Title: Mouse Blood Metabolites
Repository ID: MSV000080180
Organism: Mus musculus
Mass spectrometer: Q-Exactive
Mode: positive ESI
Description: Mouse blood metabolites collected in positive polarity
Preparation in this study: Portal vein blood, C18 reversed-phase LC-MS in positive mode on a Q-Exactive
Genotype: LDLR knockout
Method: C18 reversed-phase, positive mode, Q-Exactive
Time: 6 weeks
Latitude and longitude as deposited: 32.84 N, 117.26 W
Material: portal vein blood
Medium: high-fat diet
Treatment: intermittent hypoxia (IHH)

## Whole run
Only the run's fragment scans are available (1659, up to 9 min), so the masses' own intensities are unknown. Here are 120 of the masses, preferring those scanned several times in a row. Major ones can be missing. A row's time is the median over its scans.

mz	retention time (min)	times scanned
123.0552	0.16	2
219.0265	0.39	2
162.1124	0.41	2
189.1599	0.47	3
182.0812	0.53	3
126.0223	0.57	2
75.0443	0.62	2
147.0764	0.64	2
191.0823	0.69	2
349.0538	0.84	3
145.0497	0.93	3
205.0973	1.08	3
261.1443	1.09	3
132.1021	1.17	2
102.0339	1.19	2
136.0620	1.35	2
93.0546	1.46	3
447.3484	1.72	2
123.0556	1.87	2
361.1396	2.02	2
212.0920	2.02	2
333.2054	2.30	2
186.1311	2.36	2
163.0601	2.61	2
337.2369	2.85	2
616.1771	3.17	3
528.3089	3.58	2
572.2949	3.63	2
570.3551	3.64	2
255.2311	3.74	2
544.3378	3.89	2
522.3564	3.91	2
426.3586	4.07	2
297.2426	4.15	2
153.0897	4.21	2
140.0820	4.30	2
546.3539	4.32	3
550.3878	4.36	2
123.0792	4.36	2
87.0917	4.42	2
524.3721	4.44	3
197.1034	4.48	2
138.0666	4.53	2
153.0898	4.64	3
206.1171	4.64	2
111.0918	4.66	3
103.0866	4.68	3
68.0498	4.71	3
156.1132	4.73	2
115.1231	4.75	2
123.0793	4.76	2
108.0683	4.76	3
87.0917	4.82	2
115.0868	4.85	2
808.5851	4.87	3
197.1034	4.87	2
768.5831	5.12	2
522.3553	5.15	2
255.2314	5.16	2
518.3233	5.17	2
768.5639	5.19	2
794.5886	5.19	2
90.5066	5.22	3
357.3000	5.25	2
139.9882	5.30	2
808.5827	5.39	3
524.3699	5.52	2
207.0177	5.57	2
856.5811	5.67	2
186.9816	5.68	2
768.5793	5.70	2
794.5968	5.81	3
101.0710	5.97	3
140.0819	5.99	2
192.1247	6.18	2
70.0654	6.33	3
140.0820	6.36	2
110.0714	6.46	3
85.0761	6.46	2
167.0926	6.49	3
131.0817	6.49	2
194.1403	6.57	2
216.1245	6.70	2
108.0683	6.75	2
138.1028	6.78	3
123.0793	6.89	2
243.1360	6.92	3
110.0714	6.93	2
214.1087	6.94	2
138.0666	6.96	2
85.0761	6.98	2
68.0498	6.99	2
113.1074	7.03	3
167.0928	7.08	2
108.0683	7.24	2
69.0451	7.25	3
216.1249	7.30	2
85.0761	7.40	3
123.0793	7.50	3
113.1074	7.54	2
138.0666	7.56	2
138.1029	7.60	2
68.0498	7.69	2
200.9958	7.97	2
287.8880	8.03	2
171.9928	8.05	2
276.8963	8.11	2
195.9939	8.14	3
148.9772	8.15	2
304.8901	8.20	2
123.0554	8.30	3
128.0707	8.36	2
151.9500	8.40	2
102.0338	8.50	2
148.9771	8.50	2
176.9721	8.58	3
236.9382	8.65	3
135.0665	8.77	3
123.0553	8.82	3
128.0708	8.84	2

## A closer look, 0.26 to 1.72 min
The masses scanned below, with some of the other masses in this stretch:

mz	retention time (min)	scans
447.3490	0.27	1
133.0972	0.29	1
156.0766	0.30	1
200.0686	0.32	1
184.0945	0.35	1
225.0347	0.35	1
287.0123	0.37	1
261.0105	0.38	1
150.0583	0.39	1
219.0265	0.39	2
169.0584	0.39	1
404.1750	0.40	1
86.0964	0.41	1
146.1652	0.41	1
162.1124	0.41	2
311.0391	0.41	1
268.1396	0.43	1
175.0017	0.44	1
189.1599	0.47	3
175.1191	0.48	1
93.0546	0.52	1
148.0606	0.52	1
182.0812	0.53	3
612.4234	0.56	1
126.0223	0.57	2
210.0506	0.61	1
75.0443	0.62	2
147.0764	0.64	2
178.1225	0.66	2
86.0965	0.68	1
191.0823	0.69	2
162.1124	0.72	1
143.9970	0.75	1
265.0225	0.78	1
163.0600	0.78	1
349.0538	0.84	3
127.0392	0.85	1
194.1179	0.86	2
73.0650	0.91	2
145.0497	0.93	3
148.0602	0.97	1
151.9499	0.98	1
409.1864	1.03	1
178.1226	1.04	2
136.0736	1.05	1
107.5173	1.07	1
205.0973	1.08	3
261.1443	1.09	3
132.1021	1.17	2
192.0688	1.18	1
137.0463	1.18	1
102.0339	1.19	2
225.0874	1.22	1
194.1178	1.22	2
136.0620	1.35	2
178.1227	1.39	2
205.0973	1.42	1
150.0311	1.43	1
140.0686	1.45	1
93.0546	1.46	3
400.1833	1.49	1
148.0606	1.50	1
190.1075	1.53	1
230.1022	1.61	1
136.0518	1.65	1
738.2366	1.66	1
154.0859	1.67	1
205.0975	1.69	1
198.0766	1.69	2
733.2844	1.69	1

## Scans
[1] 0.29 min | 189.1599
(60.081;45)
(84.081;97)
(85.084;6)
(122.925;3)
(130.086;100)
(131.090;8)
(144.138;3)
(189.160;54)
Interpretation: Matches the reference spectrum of Nepsilon,nepsilon,nepsilon-trimethyllysine. Formula C9H20N2O2, ion [M+H]+, structure C[N+](C)(C)CCCCC(N)C(=O)[O-]. A positional isomer or stereoisomer could give the same spectrum.

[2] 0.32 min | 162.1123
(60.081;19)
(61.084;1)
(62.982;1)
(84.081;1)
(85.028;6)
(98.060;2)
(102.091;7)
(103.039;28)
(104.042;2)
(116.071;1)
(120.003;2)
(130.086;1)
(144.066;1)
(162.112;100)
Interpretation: The ion is C7H16NO3+.

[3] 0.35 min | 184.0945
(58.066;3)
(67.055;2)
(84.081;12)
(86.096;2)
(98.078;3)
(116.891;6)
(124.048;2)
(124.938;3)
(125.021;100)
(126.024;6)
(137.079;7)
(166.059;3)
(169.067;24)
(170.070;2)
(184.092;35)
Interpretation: Precursor loses C3H9N to 125.021. Ion C7H15NNaO3+, likely [M+Na]+ of C7H15NO3; structure open.

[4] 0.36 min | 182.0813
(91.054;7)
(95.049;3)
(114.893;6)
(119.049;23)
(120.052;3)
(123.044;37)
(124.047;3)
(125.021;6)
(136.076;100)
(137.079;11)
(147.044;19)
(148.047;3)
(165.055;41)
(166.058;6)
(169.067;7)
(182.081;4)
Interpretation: Level 2: Tyrosine | C9H11NO3 | [M+H]+ | NC(Cc1ccc(O)cc1)C(=O)O No standard was run, so an isomer is possible. Class: Organic acids and derivatives > Carboxylic acids and derivatives.

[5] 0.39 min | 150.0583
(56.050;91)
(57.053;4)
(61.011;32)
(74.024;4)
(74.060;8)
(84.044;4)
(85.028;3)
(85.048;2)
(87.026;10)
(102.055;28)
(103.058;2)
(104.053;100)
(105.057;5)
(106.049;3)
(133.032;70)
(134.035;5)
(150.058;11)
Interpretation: Neutral formula C5H11NO2S ([M+H]+); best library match Methionine, SMILES CSCCC(N)C(=O)O. (Carboxylic acids and derivatives)

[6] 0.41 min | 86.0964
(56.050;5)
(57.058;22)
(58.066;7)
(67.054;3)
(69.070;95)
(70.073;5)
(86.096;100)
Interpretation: The ion is C5H12N+.

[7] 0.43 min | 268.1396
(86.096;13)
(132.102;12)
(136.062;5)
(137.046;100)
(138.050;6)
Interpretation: Small ions: 86.096 C5H12N+.

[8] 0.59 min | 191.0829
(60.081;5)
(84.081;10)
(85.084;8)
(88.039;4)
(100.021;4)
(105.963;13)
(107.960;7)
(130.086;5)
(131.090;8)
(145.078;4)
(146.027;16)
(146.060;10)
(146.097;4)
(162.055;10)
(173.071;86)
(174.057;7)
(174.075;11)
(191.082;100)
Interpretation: Ion C10H11N2O2+, likely [M+H]+ of C10H10N2O2; structure open.
Candidates for C10H10N2O2 [M+H]+, with the chance of each:
  Procodazole, O=C(O)CCc1nc2ccccc2[nH]1: 24%
  2-[(1S)-1-hydroxyethyl]-1H-quinazolin-4-one, CC(O)c1nc(O)c2ccccc2n1: 3%
  none of these: 73%

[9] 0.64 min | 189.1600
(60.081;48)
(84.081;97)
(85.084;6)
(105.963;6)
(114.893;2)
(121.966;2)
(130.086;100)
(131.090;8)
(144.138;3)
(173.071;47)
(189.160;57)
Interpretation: [M+H]+ of Nepsilon,nepsilon,nepsilon-trimethyllysine (C9H20N2O2); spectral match. C[N+](C)(C)CCCCC(N)C(=O)[O-] No standard was run, so an isomer is possible. (Carboxylic acids and derivatives)

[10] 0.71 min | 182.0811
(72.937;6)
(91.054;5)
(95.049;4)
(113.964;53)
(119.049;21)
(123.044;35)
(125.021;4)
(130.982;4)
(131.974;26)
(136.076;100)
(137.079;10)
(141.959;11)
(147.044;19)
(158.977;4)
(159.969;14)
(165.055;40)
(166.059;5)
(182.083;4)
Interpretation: [M+H]+ of C9H11NO3: Tyrosine, NC(Cc1ccc(O)cc1)C(=O)O. Likely class: Carboxylic acids and derivatives.
Candidates for C9H11NO3 [M+H]+, with the chance of each:
  Tyrosine, NC(Cc1ccc(O)cc1)C(=O)O: 94%
  none of these: 6%

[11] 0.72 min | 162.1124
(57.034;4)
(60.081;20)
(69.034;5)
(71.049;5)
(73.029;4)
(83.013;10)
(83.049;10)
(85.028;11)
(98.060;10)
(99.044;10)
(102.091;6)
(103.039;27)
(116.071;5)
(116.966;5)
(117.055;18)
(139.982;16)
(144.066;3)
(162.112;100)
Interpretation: The ion is C7H16NO3+.

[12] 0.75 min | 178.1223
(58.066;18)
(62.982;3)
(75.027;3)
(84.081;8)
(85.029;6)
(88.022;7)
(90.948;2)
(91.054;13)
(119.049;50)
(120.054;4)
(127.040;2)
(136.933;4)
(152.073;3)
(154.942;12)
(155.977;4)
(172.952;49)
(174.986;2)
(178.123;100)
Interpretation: The ion is C11H16NO+. Likely class: Benzene and substituted derivatives.
Candidates for C11H16NO [M]+, with the chance of each:
  (2-formylphenyl)methyl-trimethylazanium, C[N+](C)(C)Cc1ccccc1C=O: 28%
  (3-formylphenyl)methyl-trimethylazanium, C[N+](C)(C)Cc1cccc(C=O)c1: 22%
  trimethyl(phenacyl)azanium, C[N+](C)(C)CC(=O)c1ccccc1: 10%
  none of these: 40%

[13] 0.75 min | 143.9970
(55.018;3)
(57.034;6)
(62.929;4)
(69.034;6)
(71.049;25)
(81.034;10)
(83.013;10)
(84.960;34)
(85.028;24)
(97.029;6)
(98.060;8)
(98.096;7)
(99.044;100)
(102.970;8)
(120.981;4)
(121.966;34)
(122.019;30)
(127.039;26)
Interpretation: Small ions: 83.013 C4H3O2+.

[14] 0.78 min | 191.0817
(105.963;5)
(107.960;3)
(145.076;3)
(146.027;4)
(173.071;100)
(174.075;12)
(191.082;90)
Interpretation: Ion C10H11N2O2+, likely [M+H]+ of C10H10N2O2; structure open.
Candidates for C10H10N2O2 [M+H]+, with the chance of each:
  Procodazole, O=C(O)CCc1nc2ccccc2[nH]1: 25%
  2-[(1S)-1-hydroxyethyl]-1H-quinazolin-4-one, CC(O)c1nc(O)c2ccccc2n1: 3%
  none of these: 72%

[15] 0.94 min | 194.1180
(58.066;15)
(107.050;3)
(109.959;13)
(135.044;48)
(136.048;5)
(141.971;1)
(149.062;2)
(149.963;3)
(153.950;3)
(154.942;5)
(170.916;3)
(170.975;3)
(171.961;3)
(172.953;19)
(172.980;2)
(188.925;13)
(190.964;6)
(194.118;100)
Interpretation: The ion is C11H16NO2+.

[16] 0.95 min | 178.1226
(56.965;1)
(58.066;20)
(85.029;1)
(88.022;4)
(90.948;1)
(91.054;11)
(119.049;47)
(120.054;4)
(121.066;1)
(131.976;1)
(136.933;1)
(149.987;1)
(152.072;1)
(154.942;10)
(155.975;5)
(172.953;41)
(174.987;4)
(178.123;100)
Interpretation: The ion is C11H16NO+. Likely class: Benzene and substituted derivatives.
Candidates for C11H16NO [M]+, with the chance of each:
  (2-formylphenyl)methyl-trimethylazanium, C[N+](C)(C)Cc1ccccc1C=O: 28%
  (3-formylphenyl)methyl-trimethylazanium, C[N+](C)(C)Cc1cccc(C=O)c1: 22%
  trimethyl(phenacyl)azanium, C[N+](C)(C)CC(=O)c1ccccc1: 10%
  none of these: 40%

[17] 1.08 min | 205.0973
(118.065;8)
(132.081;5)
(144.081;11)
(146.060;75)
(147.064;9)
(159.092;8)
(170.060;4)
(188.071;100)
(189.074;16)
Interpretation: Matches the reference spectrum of Tryptophan. Formula C11H12N2O2, ion [M+H]+, structure NC(Cc1c[nH]c2ccccc12)C(=O)O. Could also be O=C(O)CNCc1c[nH]c2ccccc12. Compound class: Organoheterocyclic compounds / Indoles and derivatives.

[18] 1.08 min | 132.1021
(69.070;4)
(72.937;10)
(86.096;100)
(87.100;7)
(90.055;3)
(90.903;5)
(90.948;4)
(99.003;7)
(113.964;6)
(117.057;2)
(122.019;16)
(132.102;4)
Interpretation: Ion C6H14NO2+, likely [M+H]+ of C6H13NO2; structure open. Likely class: Carboxylic acids and derivatives.
Candidates for C6H13NO2 [M+H]+, with the chance of each:
  Leucine, CC(C)CC(N)C(=O)O: 28%
  Isoleucine, CCC(C)C(N)C(=O)O: 12%
  Norleucine, CCCCC(N)C(=O)O: 5%
  none of these: 55%

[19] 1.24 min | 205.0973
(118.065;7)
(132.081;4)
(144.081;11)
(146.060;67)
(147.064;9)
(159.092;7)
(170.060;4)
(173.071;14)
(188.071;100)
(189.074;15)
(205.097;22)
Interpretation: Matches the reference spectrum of Tryptophan. Formula C11H12N2O2, ion [M+H]+, structure NC(Cc1c[nH]c2ccccc12)C(=O)O. The spectrum does not separate it from O=C(O)CNCc1c[nH]c2ccccc12. Compound class: Organoheterocyclic compounds / Indoles and derivatives.

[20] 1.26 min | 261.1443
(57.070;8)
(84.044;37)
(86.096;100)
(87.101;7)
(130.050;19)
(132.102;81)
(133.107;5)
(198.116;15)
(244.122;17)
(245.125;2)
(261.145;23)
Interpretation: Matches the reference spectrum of gamma-Glutamylleucine. Formula C11H20N2O5, ion [M+H]+, structure O=C(O)C(CC(C)C)N=C(O)CCC(N)C(=O)O. Stereochemistry is not determined. Compound class: Carboxylic acids and derivatives.

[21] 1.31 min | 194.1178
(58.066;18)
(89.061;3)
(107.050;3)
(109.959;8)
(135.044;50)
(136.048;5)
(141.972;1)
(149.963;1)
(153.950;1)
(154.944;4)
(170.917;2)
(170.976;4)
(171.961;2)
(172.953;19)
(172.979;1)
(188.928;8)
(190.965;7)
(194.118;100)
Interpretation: The ion is C11H16NO2+.

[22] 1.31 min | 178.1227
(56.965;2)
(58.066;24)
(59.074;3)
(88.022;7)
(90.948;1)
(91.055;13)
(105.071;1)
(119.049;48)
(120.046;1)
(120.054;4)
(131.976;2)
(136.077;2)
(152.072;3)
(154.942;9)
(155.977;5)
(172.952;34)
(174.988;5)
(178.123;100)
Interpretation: The ion is C11H16NO+.
Candidates for C11H16NO [M]+, with the chance of each:
  (2-formylphenyl)methyl-trimethylazanium, C[N+](C)(C)Cc1ccccc1C=O: 28%
  (3-formylphenyl)methyl-trimethylazanium, C[N+](C)(C)Cc1cccc(C=O)c1: 22%
  trimethyl(phenacyl)azanium, C[N+](C)(C)CC(=O)c1ccccc1: 10%
  none of these: 40%

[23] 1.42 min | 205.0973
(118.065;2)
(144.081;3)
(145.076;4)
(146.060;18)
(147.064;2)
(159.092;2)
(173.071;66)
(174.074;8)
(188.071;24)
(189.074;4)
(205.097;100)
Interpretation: Ion C11H13N2O2+, likely [M+H]+ of C11H12N2O2; structure open.

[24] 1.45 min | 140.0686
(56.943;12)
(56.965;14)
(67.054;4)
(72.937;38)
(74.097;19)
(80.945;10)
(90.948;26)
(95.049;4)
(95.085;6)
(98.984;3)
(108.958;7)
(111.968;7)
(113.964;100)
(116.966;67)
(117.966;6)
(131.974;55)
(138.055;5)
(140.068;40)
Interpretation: Not annotated.

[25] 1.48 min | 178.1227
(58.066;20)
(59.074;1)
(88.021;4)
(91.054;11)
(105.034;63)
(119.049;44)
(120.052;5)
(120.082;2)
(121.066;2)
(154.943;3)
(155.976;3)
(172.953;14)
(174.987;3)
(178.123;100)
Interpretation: The ion is C11H16NO+.

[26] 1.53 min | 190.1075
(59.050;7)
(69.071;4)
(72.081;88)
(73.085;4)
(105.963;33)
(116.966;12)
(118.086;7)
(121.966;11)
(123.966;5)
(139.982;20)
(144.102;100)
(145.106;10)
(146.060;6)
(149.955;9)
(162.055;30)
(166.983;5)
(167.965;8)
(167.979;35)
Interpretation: The ion is C8H16NO4+. Likely class: Carboxylic acids and derivatives.

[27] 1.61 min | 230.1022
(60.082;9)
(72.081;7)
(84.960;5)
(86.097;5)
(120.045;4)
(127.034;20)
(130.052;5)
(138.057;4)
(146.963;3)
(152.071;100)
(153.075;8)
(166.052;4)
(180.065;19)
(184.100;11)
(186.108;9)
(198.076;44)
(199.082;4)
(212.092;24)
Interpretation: Ion C10H16NO5+, likely [M+H]+ of C10H15NO5; structure open.

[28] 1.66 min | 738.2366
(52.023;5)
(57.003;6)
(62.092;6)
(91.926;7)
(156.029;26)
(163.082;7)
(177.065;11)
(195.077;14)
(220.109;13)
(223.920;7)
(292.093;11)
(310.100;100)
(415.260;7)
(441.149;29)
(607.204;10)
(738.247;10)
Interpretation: Ion C28H41N7NaO13S+, likely [M+Na]+ of C28H41N7O13S; structure open. Likely class: Polypeptides. Another ion of the same compound would help confirm this.

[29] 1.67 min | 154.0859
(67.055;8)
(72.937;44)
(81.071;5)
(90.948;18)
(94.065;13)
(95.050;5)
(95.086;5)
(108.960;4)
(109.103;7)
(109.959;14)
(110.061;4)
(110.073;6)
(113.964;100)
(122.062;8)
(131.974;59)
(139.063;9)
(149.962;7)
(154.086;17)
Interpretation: Precursor loses C2H4O2 to 94.065. Tentative composition C8H12NO2+. Much of the strong signal is not assigned to this ion.

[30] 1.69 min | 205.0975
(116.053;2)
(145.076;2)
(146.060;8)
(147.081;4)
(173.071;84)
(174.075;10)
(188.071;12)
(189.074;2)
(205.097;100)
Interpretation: The ion is C11H13N2O2+.

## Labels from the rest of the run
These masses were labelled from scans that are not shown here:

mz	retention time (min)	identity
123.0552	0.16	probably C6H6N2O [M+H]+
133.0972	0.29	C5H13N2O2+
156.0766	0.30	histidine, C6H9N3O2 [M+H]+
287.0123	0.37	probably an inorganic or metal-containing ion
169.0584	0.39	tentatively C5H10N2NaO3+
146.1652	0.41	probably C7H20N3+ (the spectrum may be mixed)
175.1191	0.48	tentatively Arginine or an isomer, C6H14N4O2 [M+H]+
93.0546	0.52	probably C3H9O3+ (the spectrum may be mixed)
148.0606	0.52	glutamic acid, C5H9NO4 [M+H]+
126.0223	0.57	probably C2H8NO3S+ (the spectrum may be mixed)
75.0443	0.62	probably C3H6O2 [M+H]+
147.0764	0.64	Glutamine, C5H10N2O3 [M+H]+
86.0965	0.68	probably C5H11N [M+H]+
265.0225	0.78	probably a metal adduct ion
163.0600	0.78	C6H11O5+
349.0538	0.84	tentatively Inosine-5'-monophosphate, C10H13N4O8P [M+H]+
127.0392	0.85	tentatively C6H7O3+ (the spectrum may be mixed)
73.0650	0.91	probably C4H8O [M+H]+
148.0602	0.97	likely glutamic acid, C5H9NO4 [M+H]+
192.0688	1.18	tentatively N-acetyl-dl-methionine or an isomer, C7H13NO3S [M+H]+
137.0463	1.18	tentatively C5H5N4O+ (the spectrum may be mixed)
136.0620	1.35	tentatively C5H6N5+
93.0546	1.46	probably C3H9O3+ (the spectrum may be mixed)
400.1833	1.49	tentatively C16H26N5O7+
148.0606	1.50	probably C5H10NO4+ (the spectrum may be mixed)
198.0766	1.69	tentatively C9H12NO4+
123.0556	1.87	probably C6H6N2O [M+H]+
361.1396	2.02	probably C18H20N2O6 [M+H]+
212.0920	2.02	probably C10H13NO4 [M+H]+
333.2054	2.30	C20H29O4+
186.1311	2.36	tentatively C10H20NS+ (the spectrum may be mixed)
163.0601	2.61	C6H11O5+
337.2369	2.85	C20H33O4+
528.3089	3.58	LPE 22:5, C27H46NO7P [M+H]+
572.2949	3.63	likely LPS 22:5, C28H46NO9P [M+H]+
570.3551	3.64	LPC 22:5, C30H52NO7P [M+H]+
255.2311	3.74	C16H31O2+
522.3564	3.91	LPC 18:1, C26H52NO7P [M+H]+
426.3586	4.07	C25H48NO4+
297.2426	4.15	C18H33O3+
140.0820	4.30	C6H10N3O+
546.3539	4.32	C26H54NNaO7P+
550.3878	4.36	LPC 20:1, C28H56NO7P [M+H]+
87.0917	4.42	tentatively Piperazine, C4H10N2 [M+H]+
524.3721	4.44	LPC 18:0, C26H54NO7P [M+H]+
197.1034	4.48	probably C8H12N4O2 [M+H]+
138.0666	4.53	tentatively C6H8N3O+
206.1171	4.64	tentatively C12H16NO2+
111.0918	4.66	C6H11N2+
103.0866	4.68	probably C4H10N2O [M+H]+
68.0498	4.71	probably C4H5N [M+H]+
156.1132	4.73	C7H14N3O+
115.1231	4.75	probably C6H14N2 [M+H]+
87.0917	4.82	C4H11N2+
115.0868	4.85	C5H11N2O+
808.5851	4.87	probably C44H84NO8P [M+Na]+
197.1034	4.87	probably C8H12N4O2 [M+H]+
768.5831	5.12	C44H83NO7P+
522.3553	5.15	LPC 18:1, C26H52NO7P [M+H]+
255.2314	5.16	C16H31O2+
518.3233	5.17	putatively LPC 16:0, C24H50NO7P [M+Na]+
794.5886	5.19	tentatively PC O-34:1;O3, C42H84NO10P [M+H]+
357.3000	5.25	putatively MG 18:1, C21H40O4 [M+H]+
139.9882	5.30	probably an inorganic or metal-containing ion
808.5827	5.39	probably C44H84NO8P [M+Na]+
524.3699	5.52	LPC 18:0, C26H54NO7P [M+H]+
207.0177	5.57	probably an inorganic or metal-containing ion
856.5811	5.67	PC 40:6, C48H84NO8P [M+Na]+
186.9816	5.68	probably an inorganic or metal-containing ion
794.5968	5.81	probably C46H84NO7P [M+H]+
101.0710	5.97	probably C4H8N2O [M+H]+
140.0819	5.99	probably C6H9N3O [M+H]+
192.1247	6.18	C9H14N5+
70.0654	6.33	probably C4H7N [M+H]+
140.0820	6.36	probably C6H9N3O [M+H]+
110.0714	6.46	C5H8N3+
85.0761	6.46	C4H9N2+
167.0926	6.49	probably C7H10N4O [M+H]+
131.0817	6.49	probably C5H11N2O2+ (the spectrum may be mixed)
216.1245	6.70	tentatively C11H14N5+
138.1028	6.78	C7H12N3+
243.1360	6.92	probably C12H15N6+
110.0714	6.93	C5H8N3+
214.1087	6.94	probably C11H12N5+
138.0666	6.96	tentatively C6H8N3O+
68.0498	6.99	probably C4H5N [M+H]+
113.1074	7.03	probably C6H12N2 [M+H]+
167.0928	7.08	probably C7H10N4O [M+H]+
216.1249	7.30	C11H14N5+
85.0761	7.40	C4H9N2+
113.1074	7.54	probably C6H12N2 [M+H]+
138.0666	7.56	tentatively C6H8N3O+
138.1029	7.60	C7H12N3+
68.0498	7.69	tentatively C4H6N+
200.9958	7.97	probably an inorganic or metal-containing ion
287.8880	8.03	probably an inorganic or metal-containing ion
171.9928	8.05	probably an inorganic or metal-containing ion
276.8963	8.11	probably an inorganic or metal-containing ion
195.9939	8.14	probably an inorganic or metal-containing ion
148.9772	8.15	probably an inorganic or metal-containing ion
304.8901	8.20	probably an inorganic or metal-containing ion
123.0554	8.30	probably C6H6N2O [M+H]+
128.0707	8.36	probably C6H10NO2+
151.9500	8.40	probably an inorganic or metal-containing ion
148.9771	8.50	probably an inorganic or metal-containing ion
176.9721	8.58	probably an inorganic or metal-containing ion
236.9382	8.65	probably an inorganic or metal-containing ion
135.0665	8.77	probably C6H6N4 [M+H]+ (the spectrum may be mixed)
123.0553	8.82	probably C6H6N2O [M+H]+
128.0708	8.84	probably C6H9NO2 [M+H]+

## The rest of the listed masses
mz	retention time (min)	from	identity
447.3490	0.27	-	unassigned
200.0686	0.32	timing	probably [M+K]+ of the molecule that gives 184.0945 (C7H15NO3)
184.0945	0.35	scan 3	probably C7H15NO3 [M+Na]+
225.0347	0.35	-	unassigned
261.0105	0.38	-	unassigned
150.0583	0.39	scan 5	putatively Methionine, C5H11NO2S [M+H]+
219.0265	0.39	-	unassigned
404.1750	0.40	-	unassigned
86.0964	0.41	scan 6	C5H12N+
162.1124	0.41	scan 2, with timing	probably [M+H]+ of the molecule that gives 184.0945 (C7H15NO3)
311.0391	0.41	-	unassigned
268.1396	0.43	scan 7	unassigned
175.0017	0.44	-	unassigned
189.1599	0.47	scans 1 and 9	putatively Nepsilon,nepsilon,nepsilon-trimethyllysine, C9H20N2O2 [M+H]+
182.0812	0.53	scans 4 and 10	putatively Tyrosine, C9H11NO3 [M+H]+
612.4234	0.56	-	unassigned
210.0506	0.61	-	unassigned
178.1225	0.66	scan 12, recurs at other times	C11H16NO+ (perhaps background, or a peak's tail)
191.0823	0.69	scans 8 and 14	probably C10H10N2O2 [M+H]+
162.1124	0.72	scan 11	C7H16NO3+
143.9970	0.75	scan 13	unassigned
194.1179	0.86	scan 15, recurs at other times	C11H16NO2+ (perhaps background, or a peak's tail)
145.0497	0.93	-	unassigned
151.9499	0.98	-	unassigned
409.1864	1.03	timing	probably [2M+H]+ of the molecule that gives 205.0973 (putatively Tryptophan or an isomer)
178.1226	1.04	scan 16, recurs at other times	C11H16NO+ (perhaps background, or a peak's tail)
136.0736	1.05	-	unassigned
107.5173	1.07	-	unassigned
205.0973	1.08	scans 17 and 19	putatively Tryptophan or an isomer, C11H12N2O2 [M+H]+
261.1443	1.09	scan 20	putatively gamma-Glutamylleucine or an isomer, C11H20N2O5 [M+H]+
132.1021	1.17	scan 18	probably C6H13NO2 [M+H]+
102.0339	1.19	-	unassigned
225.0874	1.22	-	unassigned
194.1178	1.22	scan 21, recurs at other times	C11H16NO2+ (perhaps background, or a peak's tail)
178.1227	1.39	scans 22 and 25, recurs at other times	C11H16NO+ (perhaps background, or a peak's tail)
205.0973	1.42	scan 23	probably C11H12N2O2 [M+H]+
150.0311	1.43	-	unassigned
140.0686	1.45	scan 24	unassigned
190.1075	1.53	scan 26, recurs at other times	C8H16NO4+ (perhaps background, or a peak's tail)
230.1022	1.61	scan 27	probably C10H15NO5 [M+H]+
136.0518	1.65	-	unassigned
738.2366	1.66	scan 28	probably C28H41N7O13S [M+Na]+
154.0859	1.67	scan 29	tentatively C8H12NO2+ (the spectrum may be mixed)
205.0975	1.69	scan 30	C11H13N2O2+
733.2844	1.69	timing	probably [M+NH4]+ of the molecule that gives 738.2366 (C28H41N7O13S)
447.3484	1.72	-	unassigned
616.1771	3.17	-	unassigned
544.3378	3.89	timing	probably [M+Na]+ of the molecule that gives 522.3564 (LPC 18:1)
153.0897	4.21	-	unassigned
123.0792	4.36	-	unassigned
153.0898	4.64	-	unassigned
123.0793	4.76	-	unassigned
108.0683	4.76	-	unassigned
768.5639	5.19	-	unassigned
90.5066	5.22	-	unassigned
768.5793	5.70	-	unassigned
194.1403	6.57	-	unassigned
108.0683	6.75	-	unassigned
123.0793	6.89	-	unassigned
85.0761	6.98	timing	probably [M+NH4]+ of the molecule that gives 68.0498 (C4H5N)
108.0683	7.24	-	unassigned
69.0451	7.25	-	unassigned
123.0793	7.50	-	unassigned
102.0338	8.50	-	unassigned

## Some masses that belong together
- At 0.35 min, 3 masses probably come from one molecule, C7H15NO3: 184.0945 [M+Na]+, 162.1124 [M+H]+ and 200.0686 [M+K]+.
- At 1.08 min, 2 masses probably come from one molecule, putatively Tryptophan or an isomer (C11H12N2O2): 205.0973 [M+H]+ and 409.1864 [2M+H]+.
- At 1.66 min, 2 masses probably come from one molecule, C28H41N7O13S: 738.2366 [M+Na]+ and 733.2844 [M+NH4]+.
- At 3.91 min, 2 masses probably come from one molecule, LPC 18:1 (C26H52NO7P): 522.3564 [M+H]+ and 544.3378 [M+Na]+.
- At 6.99 min, 2 masses probably come from one molecule, C4H5N: 68.0498 [M+H]+ and 85.0761 [M+NH4]+.